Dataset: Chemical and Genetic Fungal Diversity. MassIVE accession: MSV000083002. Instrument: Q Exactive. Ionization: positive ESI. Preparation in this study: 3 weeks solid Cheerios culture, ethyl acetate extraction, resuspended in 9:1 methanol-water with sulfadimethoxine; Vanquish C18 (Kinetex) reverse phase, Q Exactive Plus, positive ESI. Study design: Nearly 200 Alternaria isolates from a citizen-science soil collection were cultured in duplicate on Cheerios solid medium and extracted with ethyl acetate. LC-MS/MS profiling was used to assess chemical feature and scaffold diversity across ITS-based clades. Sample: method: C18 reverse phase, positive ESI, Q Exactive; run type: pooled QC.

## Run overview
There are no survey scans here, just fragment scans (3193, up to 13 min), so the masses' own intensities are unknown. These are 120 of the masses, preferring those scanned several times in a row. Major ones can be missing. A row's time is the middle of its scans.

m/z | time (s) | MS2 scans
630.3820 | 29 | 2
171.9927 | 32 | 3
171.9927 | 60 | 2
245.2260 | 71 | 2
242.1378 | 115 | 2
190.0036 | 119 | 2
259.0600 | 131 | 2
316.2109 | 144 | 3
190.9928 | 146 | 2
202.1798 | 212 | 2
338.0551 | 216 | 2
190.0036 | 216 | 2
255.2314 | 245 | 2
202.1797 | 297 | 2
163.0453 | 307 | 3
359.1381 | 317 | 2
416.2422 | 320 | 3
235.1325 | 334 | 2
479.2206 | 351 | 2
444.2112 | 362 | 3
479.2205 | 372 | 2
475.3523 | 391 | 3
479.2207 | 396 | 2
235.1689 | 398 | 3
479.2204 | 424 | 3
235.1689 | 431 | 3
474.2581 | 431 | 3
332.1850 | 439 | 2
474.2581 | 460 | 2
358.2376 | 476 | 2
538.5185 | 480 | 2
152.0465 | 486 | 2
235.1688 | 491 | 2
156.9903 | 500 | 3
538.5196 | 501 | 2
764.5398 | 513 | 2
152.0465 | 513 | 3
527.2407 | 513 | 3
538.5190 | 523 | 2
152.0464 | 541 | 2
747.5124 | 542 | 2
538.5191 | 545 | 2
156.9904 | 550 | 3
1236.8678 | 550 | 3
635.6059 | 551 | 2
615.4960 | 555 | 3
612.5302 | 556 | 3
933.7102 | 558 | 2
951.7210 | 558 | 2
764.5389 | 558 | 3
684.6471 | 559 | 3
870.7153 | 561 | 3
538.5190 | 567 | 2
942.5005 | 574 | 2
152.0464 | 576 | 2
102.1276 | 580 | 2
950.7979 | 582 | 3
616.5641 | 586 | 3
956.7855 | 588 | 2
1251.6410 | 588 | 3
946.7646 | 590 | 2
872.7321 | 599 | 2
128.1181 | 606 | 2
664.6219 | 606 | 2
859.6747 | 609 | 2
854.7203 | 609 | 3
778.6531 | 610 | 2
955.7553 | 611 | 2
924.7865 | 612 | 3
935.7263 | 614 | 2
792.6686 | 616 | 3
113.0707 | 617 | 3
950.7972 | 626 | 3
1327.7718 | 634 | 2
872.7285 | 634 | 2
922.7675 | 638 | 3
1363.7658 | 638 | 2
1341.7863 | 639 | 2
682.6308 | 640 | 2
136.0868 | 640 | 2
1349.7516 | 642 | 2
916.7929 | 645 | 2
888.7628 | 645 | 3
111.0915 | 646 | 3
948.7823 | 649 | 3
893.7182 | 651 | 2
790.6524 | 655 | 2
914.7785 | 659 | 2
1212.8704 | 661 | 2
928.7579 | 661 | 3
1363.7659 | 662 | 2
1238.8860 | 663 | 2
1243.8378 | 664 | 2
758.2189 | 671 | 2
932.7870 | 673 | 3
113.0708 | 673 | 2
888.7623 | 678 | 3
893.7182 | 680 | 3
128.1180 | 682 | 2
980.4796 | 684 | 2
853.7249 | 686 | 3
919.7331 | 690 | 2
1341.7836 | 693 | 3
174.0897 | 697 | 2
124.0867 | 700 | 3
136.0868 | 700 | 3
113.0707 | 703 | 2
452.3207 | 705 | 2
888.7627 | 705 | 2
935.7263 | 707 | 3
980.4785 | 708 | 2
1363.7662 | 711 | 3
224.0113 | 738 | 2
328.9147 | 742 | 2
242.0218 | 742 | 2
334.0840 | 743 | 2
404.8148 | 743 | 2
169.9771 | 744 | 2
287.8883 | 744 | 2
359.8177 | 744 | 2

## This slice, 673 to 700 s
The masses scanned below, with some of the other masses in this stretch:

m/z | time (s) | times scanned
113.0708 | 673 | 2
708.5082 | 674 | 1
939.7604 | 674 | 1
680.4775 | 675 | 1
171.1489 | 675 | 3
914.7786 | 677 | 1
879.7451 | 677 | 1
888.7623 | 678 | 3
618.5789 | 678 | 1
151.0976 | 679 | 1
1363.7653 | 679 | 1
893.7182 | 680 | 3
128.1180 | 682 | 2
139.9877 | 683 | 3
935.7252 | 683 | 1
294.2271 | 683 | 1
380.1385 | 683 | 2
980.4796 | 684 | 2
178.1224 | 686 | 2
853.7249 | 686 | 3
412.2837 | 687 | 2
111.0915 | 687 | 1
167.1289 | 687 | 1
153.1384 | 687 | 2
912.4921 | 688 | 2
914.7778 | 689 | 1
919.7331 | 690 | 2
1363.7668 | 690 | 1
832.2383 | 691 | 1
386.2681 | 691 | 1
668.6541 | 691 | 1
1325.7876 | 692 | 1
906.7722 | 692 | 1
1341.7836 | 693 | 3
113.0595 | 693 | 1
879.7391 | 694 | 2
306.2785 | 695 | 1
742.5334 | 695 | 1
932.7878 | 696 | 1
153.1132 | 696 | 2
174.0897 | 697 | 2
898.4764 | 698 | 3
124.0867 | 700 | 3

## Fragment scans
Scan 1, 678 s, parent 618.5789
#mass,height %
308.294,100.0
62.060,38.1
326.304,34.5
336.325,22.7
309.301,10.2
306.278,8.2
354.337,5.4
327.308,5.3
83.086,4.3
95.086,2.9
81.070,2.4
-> Low-mass fragments fit 62.060 C2H8NO+. Tentative formulas, best first: C40H76NO3+ 0.27. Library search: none.

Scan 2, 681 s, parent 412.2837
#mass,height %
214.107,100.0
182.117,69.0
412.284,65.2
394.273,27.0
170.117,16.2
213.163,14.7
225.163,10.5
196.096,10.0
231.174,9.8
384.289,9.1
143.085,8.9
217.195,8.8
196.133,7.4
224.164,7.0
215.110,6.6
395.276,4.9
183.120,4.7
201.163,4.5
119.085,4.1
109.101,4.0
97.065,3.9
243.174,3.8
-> Composition C26H38NO3+; not identified further. Likely class: Prenol lipids.
Annotated peaks: 119.085 C9H11+; 143.085 C11H11+; 170.117 C9H16NO2+; 182.117 C10H16NO2+; 196.096 C10H14NO3+; 196.133 C11H18NO2+; 201.163 C15H21+; 213.163 C16H21+ (loss of C10H17NO3); 217.195 C16H25+ (loss of C10H13NO3); 224.164 C13H22NO2+ (loss of C13H16O); 225.163 C17H21+ (loss of C9H17NO3); 231.174 C16H23O+ (loss of C10H15NO2); 384.289 C25H38NO2+ (loss of CO); 394.273 C26H36NO2+ (loss of H2O); 412.284 C26H38NO3+ (precursor)

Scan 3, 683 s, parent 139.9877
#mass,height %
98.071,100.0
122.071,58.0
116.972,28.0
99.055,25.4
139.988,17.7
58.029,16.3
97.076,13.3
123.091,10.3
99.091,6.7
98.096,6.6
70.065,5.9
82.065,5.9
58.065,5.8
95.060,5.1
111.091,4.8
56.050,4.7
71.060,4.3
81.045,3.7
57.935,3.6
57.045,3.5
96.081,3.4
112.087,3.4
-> Formula: undetermined. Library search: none.

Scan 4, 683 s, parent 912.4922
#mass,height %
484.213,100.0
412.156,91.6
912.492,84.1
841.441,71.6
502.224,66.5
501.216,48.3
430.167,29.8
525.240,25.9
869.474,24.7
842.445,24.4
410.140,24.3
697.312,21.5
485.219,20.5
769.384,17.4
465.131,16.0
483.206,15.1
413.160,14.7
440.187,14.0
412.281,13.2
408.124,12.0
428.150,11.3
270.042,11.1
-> Formula: undetermined. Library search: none.

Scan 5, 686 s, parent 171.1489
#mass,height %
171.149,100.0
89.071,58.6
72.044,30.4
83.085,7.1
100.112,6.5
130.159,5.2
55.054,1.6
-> Tentatively 3-Cyclohexyl-1,1-dimethylurea, CN(C)C(=O)NC1CCCCC1 (C9H18N2O, [M+H]+).
Annotated peaks: 72.044 C3H6NO+ (loss of C6H13N); 83.085 C6H11+ (loss of C3H8N2O); 89.071 C3H9N2O+ (loss of C6H10); 100.112 C6H14N+ (loss of C3H5NO); 171.149 C9H19N2O+ (precursor)
Possible structures for C9H18N2O [M+H]+ (probability): 3-Cyclohexyl-1,1-dimethylurea, CN(C)C(=O)NC1CCCCC1 (53%); something else (47%)

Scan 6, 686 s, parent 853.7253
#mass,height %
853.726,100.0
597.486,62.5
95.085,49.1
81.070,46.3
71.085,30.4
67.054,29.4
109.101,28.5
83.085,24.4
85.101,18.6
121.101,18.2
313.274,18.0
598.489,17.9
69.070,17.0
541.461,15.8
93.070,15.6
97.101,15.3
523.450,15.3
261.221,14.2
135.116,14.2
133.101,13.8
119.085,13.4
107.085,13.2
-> Ion formula probably C53H98NaO6+. A better scan would help confirm this.
Annotated peaks: 67.054 C5H7+; 69.070 C5H9+; 71.085 C5H11+; 81.070 C6H9+; 83.085 C6H11+; 85.101 C6H13+; 93.070 C7H9+; 95.085 C7H11+; 97.101 C7H13+; 107.085 C8H11+; 109.101 C8H13+; 119.085 C9H11+; 121.101 C9H13+; 133.101 C10H13+; 135.116 C10H15+; 261.221 C18H29O+; 313.274 C19H37O3+; 541.461 C36H61O3+; 597.486 C37H66NaO4+; 853.726 C53H98NaO6+ (precursor)

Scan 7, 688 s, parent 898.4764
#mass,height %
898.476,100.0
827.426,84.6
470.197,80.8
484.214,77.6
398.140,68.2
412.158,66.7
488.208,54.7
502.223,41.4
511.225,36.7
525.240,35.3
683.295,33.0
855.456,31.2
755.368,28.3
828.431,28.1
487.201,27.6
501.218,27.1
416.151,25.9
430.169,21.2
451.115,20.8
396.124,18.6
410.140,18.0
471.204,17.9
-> Formula: undetermined. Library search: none.

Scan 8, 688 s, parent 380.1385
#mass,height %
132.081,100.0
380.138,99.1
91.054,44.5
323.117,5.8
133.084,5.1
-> Likely Benzomalvin B, CN1C(=O)c2ccccc2-n2c(nc3ccccc3c2=O)C1=Cc1ccccc1 (C24H17N3O2, [M+H]+). Likely class: Pyrimidodiazepines.
Annotated peaks: 91.054 C7H7+ benzyl/tropylium; 132.081 C9H10N+; 323.117 C22H15N2O+ (loss of C2H3NO); 380.138 C24H18N3O2+ (precursor)
Possible structures for C24H17N3O2 [M+H]+ (probability): Benzomalvin B, CN1C(=O)c2ccccc2-n2c(nc3ccccc3c2=O)C1=Cc1ccccc1 (73%); something else (27%)

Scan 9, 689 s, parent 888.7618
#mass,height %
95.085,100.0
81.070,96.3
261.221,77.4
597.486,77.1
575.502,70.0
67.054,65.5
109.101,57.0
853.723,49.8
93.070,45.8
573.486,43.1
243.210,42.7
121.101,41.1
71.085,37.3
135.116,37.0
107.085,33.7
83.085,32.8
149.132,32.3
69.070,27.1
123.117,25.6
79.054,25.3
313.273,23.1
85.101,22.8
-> Ion formula probably C55H102NO7+.
Annotated peaks: 67.054 C5H7+; 69.070 C5H9+; 71.085 C5H11+; 79.054 C6H7+; 81.070 C6H9+; 83.085 C6H11+; 85.101 C6H13+; 93.070 C7H9+; 95.085 C7H11+; 107.085 C8H11+; 109.101 C8H13+; 121.101 C9H13+; 123.117 C9H15+; 135.116 C10H15+; 149.132 C11H17+; 243.210 C18H27+; 261.221 C18H29O+; 313.273 C19H37O3+; 573.486 C37H65O4+; 575.502 C37H67O4+; 853.723 C55H97O6+ (loss of H2O + NH3)

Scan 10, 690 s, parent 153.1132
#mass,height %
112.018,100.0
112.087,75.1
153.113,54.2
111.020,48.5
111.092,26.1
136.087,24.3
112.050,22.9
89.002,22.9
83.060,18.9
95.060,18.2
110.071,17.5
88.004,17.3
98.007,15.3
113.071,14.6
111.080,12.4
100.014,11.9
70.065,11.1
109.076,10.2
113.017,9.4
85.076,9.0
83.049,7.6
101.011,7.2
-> Composition C7H13N4+; not identified further.

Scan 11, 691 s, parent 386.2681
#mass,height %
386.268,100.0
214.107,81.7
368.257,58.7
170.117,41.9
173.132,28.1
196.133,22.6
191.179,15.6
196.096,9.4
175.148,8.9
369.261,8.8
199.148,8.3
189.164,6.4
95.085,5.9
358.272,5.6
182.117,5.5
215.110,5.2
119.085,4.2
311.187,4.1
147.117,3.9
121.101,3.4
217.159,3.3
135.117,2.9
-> Likely formula C24H35NO3 ([M+H]+, ion C24H36NO3+).
Annotated peaks: 95.085 C7H11+; 119.085 C9H11+; 121.101 C9H13+; 147.117 C11H15+; 170.117 C9H16NO2+; 173.132 C13H17+; 175.148 C13H19+; 182.117 C10H16NO2+; 189.164 C14H21+ (loss of C10H15NO3); 191.179 C14H23+ (loss of C10H13NO3); 196.096 C10H14NO3+ (loss of C14H22); 196.133 C11H18NO2+ (loss of C13H18O); 199.148 C15H19+ (loss of C9H17NO3); 358.272 C23H36NO2+ (loss of CO); 368.257 C24H34NO2+ (loss of H2O); 386.268 C24H36NO3+ (precursor)

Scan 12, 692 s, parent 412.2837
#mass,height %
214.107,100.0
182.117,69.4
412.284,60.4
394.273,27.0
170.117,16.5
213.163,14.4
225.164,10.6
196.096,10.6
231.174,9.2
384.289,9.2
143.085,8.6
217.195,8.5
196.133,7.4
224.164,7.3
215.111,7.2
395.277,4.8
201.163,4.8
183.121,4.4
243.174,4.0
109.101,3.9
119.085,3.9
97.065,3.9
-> Composition C26H38NO3+; not identified further. Likely class: Prenol lipids.
Annotated peaks: 143.085 C11H11+; 170.117 C9H16NO2+; 182.117 C10H16NO2+; 196.096 C10H14NO3+; 196.133 C11H18NO2+; 201.163 C15H21+; 213.163 C16H21+ (loss of C10H17NO3); 217.195 C16H25+ (loss of C10H13NO3); 224.164 C13H22NO2+ (loss of C13H16O); 225.164 C17H21+ (loss of C9H17NO3); 231.174 C16H23O+ (loss of C10H15NO2); 384.289 C25H38NO2+ (loss of CO); 394.273 C26H36NO2+ (loss of H2O); 412.284 C26H38NO3+ (precursor)

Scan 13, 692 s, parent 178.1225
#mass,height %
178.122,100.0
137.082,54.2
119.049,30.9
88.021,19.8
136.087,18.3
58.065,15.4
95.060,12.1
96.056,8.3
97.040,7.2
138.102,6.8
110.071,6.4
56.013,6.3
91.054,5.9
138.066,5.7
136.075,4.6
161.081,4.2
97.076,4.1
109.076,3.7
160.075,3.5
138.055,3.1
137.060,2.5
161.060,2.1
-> Ion formula probably C11H16NO+.

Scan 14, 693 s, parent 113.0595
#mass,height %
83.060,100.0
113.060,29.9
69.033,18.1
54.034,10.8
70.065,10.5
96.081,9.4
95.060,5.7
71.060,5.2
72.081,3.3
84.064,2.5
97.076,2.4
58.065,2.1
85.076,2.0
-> Low-mass fragments fit 83.060 C4H7N2+, 71.060 C3H7N2+, 69.033 C4H5O+, 54.034 C3H4N+. Formula: undetermined. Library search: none.

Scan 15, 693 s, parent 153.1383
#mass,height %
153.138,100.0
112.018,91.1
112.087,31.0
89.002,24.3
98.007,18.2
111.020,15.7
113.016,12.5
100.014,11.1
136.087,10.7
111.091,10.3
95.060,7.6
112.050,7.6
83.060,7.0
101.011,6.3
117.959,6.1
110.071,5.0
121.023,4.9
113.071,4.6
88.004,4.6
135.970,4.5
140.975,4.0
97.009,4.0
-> Composition C9H17N2+; not identified further. Another ion of the same compound would help confirm this. Some main peaks are unassigned, so the spectrum may be mixed.

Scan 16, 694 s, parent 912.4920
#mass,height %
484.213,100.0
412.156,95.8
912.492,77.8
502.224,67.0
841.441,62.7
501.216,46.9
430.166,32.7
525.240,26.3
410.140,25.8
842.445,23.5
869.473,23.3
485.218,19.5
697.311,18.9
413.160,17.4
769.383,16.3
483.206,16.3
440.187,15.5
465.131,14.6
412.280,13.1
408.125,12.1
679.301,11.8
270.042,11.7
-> Formula: undetermined. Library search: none.

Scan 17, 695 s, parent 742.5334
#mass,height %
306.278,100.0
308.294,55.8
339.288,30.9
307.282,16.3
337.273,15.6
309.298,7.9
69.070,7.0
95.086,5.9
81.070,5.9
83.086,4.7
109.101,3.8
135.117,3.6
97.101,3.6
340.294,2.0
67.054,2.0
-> Tentatively LNAPE 18:1/N-18:2, CCCCCC=CCC=CCCCCCCCC(=O)NCCOP(=O)(O)OCC(O)COC(=O)CCCCCCCC=CCCCCCCCC or a related isomer (C41H76NO8P, [M+H]+). Likely class: Glycerophospholipids.
Annotated peaks: 69.070 C5H9+; 81.070 C6H9+; 83.086 C6H11+; 95.086 C7H11+; 306.278 C20H36NO+; 308.294 C20H38NO+; 337.273 C21H37O3+; 339.288 C21H39O3+

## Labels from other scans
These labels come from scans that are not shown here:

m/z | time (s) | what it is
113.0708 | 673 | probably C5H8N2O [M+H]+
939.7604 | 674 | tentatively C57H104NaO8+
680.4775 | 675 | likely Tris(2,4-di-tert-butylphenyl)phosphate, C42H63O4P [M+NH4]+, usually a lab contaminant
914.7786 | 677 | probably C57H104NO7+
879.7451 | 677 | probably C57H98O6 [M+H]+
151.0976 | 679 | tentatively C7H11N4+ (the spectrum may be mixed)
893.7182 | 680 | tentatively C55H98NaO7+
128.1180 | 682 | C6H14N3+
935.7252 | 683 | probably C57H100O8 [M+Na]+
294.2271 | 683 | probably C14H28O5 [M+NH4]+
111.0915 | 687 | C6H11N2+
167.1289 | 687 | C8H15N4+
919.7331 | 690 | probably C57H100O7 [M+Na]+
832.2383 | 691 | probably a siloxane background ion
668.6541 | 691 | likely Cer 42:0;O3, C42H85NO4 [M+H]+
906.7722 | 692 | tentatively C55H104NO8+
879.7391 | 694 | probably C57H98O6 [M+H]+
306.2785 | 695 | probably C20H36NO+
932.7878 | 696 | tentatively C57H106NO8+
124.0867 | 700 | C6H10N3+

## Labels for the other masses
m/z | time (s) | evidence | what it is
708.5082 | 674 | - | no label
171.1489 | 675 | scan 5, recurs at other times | tentatively 3-Cyclohexyl-1,1-dimethylurea, C9H18N2O [M+H]+ (perhaps background, or a peak's tail)
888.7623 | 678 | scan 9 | tentatively C55H102NO7+
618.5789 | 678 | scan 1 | no label
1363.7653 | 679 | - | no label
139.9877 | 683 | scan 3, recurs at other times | no label (perhaps background, or a peak's tail)
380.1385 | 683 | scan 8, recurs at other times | likely Benzomalvin B, C24H17N3O2 [M+H]+ (perhaps background, or a peak's tail)
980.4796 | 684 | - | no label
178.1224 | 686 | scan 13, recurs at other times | tentatively C11H16NO+ (perhaps background, or a peak's tail)
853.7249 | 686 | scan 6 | tentatively C53H98NaO6+
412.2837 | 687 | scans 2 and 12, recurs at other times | C26H38NO3+ (perhaps background, or a peak's tail)
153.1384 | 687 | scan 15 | probably C9H17N2+ (the spectrum may be mixed)
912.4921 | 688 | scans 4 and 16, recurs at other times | no label (perhaps background, or a peak's tail)
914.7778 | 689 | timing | probably [M+NH4]+ of the molecule that gives 919.7331 (C57H100O7)
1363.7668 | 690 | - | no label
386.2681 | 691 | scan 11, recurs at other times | probably C24H35NO3 [M+H]+ (perhaps background, or a peak's tail)
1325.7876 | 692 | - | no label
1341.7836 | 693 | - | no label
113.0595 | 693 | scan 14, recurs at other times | no label (perhaps background, or a peak's tail)
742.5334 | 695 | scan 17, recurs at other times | tentatively LNAPE 18:1/N-18:2 or an isomer, C41H76NO8P [M+H]+ (perhaps background, or a peak's tail)
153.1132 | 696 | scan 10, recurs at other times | probably C7H13N4+ (perhaps background, or a peak's tail)
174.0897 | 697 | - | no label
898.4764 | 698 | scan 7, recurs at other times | no label (perhaps background, or a peak's tail)

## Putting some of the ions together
- At 690 s, 2 masses probably come from one molecule, C57H100O7: 919.7331 [M+Na]+ and 914.7778 [M+NH4]+.